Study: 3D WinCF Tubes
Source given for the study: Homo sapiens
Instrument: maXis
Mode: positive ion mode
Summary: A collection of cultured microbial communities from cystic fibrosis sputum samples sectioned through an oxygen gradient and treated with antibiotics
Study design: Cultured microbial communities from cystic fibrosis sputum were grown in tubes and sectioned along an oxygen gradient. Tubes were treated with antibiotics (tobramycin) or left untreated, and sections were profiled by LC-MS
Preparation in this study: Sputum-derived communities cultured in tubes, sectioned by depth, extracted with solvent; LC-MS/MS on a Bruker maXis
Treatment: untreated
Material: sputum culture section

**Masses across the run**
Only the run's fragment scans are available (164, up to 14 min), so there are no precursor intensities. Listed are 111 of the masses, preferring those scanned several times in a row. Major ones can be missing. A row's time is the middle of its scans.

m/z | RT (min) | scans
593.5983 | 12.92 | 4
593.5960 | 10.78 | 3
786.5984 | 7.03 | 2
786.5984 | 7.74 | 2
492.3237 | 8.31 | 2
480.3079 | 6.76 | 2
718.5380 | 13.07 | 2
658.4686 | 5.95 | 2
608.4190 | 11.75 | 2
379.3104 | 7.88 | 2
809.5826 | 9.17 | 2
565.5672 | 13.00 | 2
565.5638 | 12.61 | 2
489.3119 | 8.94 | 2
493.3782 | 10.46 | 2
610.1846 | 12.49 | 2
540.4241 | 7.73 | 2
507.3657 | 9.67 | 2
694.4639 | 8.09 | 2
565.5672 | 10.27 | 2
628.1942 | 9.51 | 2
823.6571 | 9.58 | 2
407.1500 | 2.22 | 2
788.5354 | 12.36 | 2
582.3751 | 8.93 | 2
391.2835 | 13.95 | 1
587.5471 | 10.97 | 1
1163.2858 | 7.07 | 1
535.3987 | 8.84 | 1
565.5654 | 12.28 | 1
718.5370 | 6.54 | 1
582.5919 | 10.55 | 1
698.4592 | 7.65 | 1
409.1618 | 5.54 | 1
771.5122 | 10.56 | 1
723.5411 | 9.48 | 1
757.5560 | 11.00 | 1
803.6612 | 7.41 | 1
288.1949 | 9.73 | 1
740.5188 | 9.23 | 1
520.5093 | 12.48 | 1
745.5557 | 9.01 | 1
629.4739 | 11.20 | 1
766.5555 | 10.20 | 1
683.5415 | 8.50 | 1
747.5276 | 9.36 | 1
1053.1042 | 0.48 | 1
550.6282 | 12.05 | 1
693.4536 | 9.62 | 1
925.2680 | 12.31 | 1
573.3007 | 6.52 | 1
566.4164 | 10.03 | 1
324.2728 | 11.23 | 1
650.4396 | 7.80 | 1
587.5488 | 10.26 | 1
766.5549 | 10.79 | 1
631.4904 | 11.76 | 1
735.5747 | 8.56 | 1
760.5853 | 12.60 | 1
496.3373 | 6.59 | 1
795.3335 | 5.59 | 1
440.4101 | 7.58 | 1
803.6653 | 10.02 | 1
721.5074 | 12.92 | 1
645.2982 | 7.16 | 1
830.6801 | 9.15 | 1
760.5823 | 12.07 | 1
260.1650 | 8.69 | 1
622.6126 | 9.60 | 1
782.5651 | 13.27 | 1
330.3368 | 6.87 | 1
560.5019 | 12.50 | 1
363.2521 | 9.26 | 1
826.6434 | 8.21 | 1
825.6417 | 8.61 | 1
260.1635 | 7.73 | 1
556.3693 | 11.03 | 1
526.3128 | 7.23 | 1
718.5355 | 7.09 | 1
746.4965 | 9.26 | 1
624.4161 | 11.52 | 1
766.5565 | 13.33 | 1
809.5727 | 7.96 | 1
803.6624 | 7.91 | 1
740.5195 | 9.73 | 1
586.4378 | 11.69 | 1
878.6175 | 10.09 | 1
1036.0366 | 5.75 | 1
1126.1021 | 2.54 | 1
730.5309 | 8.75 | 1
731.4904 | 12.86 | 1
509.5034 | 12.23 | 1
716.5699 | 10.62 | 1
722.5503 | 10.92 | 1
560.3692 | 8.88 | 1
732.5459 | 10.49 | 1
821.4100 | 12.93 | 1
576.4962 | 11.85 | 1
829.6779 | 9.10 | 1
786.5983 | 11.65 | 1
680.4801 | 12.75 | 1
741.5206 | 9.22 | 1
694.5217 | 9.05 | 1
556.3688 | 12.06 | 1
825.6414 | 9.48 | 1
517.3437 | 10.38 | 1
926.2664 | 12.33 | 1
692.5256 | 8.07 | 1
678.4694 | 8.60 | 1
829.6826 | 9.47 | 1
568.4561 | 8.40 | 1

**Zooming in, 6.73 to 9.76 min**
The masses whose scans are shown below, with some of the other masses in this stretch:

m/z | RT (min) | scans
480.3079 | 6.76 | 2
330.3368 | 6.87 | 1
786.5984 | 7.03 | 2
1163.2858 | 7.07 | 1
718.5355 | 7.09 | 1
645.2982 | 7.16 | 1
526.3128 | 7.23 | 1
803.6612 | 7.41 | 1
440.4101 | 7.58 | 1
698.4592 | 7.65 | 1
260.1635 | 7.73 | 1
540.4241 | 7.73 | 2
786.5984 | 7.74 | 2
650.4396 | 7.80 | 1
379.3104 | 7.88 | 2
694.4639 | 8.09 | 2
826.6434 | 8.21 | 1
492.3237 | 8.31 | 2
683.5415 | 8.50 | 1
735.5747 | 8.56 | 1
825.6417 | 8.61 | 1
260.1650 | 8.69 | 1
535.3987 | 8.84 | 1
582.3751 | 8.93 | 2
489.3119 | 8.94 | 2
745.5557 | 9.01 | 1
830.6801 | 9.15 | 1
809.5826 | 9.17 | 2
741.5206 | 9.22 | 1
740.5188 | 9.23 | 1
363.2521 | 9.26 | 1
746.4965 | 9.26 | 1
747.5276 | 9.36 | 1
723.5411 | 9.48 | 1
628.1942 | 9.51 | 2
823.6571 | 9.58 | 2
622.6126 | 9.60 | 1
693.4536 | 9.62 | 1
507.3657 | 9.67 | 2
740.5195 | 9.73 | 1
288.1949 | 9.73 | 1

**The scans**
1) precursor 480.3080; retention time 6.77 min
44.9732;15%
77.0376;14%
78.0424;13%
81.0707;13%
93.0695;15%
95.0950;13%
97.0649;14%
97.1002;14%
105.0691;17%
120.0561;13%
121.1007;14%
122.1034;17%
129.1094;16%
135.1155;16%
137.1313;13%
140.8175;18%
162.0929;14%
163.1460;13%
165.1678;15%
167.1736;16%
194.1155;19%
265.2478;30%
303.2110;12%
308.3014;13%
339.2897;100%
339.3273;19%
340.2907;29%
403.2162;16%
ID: Level 3: LPE 18:1 | C23H46NO7P | [M+H]+.
Peaks: 77.0376 C6H5+; 81.0707 C6H9+; 93.0695 C7H9+; 97.0649 C6H9O+; 97.1002 C7H13+; 105.0691 C8H9+; 121.1007 C9H13+; 135.1155 C10H15+; 137.1313 C10H17+; 194.1155 C11H16NO2+; 339.2897 C21H39O3+ loss of C2H8NO4P; 339.3273 C22H43O2+ loss of CH4NO5P

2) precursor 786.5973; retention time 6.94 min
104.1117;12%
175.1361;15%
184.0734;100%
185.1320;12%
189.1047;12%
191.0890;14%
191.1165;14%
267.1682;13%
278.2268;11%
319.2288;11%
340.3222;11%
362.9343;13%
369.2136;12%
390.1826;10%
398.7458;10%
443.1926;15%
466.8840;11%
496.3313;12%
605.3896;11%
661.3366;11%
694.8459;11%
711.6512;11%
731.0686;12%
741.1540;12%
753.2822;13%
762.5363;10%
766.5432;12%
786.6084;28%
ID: Level 3: PC 36:2 | C44H84NO8P | [M+H]+.
Peaks: 184.0734 C5H15NO4P+; 185.1320 C14H17+; 340.3222 C21H42NO2+

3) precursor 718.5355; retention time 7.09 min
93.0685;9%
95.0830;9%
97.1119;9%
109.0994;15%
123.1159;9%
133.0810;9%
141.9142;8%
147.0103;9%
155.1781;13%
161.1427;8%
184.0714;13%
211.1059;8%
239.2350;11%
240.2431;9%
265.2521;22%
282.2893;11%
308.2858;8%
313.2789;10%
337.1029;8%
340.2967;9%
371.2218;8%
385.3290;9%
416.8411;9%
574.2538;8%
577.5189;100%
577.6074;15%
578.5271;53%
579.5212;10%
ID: The ion is C39H77NO8P+. Likely class: Glycerophospholipids.
Peaks: 93.0685 C7H9+; 123.1159 C9H15+; 155.1781 C11H23+; 184.0714 C5H15NO4P+; 239.2350 C16H31O+; 265.2521 C18H33O+; 340.2967 C24H38N+; 371.2218 C23H31O4+; 385.3290 C23H45O4+; 577.5189 C37H69O4+ loss of C2H8NO4P; 578.5271 C33H73NO4P+ loss of C6H4O4

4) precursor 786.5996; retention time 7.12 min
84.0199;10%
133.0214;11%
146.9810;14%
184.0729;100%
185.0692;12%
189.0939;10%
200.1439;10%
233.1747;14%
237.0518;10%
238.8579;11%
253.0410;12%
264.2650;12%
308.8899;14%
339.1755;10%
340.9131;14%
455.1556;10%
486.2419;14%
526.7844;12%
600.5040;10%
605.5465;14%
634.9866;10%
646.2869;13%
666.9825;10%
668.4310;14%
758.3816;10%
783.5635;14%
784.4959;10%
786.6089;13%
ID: Tentative composition C44H85NO8P+.

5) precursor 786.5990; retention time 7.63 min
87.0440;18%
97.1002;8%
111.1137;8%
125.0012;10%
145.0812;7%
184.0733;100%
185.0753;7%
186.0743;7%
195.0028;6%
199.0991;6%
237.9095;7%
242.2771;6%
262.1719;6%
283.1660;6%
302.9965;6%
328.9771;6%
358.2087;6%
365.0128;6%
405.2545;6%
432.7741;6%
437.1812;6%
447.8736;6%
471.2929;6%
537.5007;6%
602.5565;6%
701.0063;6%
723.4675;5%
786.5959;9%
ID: Fragments are those of a phosphatidylcholine. Mass fits PC 36:2, C44H84NO8P, as [M+H]+.
Peaks: 87.0440 C4H7O2+; 97.1002 C7H13+; 184.0733 C5H15NO4P+; 186.0743 C8H12NO4+; 602.5565 C36H77NO3P+ loss of C8H8O5; 786.5959 C44H85NO8P+ precursor

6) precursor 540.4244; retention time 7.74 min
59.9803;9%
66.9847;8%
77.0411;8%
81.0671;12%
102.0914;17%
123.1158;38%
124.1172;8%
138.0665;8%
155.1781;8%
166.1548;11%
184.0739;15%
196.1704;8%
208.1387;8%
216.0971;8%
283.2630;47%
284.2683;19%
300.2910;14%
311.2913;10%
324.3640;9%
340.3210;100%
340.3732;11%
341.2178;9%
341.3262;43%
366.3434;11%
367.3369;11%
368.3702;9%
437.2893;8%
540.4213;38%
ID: Tentative composition C31H58NO6+.
Peaks: 102.0914 C5H12NO+; 123.1158 C9H15+; 155.1781 C11H23+; 196.1704 C12H22NO+; 283.2630 C18H35O2+; 300.2910 C18H38NO2+; 311.2913 C20H39O2+; 324.3640 C22H46N+; 340.3210 C21H42NO2+; 540.4213 C31H58NO6+ precursor

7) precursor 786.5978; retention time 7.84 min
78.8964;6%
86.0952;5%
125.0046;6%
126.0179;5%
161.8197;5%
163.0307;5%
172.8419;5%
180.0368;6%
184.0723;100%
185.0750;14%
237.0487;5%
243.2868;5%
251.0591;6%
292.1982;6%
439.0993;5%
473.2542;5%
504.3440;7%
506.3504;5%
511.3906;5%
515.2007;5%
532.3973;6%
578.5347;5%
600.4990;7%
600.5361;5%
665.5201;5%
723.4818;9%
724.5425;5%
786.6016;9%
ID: Level 3: PC 36:2 | C44H84NO8P | [M+H]+.
Peaks: 86.0952 C5H12N+; 126.0179 C5H4NO3+; 184.0723 C5H15NO4P+; 504.3440 C26H51NO6P+; 511.3906 C30H56O4P+; 600.5361 C39H70NO3+; 786.6016 C44H85NO8P+ precursor

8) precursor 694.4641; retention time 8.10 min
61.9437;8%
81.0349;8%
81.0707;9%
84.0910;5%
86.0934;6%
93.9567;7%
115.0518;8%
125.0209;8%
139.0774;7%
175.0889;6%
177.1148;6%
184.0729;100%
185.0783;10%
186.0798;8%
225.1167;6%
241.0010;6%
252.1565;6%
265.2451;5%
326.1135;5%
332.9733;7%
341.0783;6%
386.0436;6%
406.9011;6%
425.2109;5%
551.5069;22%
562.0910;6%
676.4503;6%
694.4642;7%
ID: Tentative composition C35H69NO10P+.
Peaks: 81.0707 C6H9+; 184.0729 C5H15NO4P+; 326.1135 C15H21NO5P+; 676.4503 C35H67NO9P+ loss of H2O; 694.4642 C35H69NO10P+ precursor
Structure candidates for C35H69NO10P [M]+, most likely first: CCCCCCCCCCCC(=O)OC1C(COP(=O)(O)OCC[N+](C)(C)C)OC(OC)C1OC(=O)CCCCCCCCCCC: 0.15; none of these: 0.85

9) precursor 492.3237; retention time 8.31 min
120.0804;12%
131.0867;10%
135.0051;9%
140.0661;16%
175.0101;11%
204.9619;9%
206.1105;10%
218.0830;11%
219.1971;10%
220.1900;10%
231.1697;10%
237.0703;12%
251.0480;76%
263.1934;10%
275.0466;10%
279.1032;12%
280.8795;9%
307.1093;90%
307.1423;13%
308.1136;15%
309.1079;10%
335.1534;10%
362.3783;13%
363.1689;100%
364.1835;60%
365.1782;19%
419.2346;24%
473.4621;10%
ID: Tentative composition C28H47NO4P+. Another ion of the same compound would help confirm this.
Peaks: 307.1093 C16H20O4P+ loss of C12H27N; 307.1423 C17H24O3P+ loss of C11H23NO; 363.1689 C20H28O4P+ loss of C8H19N; 419.2346 C24H36O4P+ loss of C4H11N

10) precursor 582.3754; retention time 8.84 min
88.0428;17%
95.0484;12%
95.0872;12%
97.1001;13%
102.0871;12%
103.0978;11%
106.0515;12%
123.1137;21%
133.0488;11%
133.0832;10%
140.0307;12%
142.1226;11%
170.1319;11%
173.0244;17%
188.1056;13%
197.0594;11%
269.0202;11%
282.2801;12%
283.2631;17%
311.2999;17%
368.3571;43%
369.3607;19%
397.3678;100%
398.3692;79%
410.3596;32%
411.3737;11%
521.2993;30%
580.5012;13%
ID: Tentatively the lipid LPS 22:0 (C28H56NO9P, [M+H]+).
Peaks: 95.0484 C6H7O+; 97.1001 C7H13+; 133.0488 C5H9O4+; 142.1226 C8H16NO+; 188.1056 C12H14NO+; 197.0594 C13H9O2+; 282.2801 C18H36NO+; 283.2631 C18H35O2+; 397.3678 C25H49O3+ loss of C3H8NO6P; 410.3596 C25H48NO3+ loss of C3H9O6P

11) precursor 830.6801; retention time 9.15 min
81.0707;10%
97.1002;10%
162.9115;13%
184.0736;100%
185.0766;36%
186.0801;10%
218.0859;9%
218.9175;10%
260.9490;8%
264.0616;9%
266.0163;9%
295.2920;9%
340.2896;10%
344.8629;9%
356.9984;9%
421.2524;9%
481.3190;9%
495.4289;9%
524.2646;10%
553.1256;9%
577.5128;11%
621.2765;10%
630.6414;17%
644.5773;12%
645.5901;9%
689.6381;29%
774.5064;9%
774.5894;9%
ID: Fragments with one fitting formula: 97.1002 C7H13+, 81.0707 C6H9+.

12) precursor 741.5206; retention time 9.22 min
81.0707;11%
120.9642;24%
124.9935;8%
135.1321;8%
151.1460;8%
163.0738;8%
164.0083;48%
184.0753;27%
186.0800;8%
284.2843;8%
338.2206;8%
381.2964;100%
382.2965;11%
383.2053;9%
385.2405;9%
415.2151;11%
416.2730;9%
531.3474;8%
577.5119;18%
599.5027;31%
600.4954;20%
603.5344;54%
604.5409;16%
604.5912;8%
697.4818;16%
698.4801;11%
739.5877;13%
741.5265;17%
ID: Mass differences fit C2H8NO4P to 600.4954. Fragments with one fitting formula: 81.0707 C6H9+.

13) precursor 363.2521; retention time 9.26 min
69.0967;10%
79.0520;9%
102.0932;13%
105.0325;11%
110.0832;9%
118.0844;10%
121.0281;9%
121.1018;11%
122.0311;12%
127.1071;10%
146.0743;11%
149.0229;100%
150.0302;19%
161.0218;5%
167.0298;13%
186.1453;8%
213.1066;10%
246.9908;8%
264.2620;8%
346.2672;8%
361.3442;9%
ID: C22H35O4+; most likely C22H34O4 as [M+H]+. No structure assigned.
Peaks: 105.0325 C7H5O+; 121.0281 C7H5O2+; 121.1018 C9H13+; 149.0229 C8H5O3+; 161.0218 C9H5O3+
Structure candidates for C22H34O4 [M+H]+, most likely first: Diheptyl phthalate, CCCCCCCOC(=O)c1ccccc1C(=O)OCCCCCCC: 0.11; Diisoheptyl phthalate, CC(C)CCCCOC(=O)c1ccccc1C(=O)OCCCCC(C)C: 0.04; 2-tetradecoxycarbonylbenzoic acid, CCCCCCCCCCCCCCOC(=O)c1ccccc1C(=O)O: 0.03; none of these: 0.82

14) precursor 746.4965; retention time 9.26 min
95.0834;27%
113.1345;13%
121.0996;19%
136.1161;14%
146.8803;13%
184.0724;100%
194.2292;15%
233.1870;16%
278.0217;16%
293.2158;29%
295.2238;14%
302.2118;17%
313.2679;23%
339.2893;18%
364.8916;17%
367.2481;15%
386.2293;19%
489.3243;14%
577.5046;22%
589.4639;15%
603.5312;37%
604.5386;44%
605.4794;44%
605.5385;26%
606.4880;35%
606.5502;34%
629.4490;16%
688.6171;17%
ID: Tentative composition C39H73NO10P+.

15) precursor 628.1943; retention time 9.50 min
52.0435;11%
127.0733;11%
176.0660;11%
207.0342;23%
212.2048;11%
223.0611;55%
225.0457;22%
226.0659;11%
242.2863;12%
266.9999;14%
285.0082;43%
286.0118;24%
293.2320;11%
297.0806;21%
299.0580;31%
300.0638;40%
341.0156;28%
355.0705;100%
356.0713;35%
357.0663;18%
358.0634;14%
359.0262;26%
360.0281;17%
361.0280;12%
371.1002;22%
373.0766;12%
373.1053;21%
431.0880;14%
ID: Unassigned.

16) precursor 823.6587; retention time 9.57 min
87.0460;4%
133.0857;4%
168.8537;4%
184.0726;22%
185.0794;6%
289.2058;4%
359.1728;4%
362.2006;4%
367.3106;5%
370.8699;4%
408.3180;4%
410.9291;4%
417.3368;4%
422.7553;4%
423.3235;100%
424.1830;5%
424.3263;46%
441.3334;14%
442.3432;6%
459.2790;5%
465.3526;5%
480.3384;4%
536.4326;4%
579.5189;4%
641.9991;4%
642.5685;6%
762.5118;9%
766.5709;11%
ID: Tentative composition C54H88NaO4+.

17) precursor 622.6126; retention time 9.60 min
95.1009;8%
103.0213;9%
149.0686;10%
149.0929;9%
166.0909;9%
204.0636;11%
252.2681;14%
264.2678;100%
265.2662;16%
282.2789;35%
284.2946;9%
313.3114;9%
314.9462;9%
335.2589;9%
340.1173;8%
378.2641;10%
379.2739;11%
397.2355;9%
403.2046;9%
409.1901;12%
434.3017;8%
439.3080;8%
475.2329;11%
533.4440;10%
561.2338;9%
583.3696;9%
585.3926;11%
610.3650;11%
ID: Cer 18:1;O2/22:0, C40H79NO3, [M+H]+; ceramide by its class-specific fragments.
Peaks: 252.2681 C17H34N+; 264.2678 C18H34N+; 282.2789 C18H36NO+; 284.2946 C18H38NO+; 313.3114 C20H41O2+

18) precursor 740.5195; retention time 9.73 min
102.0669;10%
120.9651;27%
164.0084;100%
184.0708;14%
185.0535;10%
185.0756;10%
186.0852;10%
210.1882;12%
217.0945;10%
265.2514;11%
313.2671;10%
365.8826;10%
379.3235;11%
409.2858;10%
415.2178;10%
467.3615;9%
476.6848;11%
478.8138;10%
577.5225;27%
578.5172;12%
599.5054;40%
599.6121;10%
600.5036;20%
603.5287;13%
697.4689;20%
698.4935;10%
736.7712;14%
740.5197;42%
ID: Tentative composition C39H76NNaO8P+. Likely class: Glycerophospholipids.
Peaks: 164.0084 C2H8NNaO4P+; 217.0945 C8H19NaO3P+; 600.5036 C33H72NNaO4P+ loss of C6H4O4; 603.5287 C37H72NaO4+ loss of C2H4NO4P; 740.5197 C39H76NNaO8P+ precursor

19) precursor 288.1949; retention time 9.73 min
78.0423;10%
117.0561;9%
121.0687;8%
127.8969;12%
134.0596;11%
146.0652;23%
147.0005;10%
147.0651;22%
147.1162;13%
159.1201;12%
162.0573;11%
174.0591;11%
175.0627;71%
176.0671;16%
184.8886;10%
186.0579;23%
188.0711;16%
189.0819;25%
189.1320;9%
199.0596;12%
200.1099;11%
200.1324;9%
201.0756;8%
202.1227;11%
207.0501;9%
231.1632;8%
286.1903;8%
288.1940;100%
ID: The ion is C18H26NO2+.

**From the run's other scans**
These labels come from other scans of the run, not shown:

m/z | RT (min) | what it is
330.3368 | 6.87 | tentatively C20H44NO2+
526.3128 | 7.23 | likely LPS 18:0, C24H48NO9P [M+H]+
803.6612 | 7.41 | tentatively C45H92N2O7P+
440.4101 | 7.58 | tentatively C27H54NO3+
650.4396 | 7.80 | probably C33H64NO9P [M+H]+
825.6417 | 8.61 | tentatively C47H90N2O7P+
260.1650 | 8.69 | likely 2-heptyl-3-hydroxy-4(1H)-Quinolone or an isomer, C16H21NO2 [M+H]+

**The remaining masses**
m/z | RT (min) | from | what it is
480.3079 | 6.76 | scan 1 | LPE 18:1, C23H46NO7P [M+H]+
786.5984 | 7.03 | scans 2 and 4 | PC 36:2, C44H84NO8P [M+H]+
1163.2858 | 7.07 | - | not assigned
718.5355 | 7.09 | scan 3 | C39H77NO8P+
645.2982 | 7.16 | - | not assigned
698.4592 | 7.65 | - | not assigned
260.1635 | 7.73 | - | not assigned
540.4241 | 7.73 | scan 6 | tentatively C31H58NO6+
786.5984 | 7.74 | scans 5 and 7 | PC 36:2, C44H84NO8P [M+H]+
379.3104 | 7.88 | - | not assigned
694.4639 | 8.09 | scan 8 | tentatively C35H69NO10P+
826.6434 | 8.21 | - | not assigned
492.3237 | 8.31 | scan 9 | tentatively C28H47NO4P+
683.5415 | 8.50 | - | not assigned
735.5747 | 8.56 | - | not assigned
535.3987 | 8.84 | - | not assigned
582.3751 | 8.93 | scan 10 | tentatively LPS 22:0, C28H56NO9P [M+H]+
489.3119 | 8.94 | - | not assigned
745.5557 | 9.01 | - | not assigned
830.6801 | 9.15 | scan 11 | not assigned
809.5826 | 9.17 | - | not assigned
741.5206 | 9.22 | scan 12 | not assigned
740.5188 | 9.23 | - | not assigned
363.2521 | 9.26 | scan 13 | probably C22H34O4 [M+H]+
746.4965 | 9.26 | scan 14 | tentatively C39H73NO10P+
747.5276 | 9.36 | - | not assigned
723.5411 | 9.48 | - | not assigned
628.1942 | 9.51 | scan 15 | not assigned
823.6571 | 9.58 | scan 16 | tentatively C54H88NaO4+
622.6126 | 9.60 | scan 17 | Cer 18:1;O2/22:0, C40H79NO3 [M+H]+
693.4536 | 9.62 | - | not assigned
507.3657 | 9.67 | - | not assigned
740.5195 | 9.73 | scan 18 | tentatively C39H76NNaO8P+
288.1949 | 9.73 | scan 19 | probably C18H26NO2+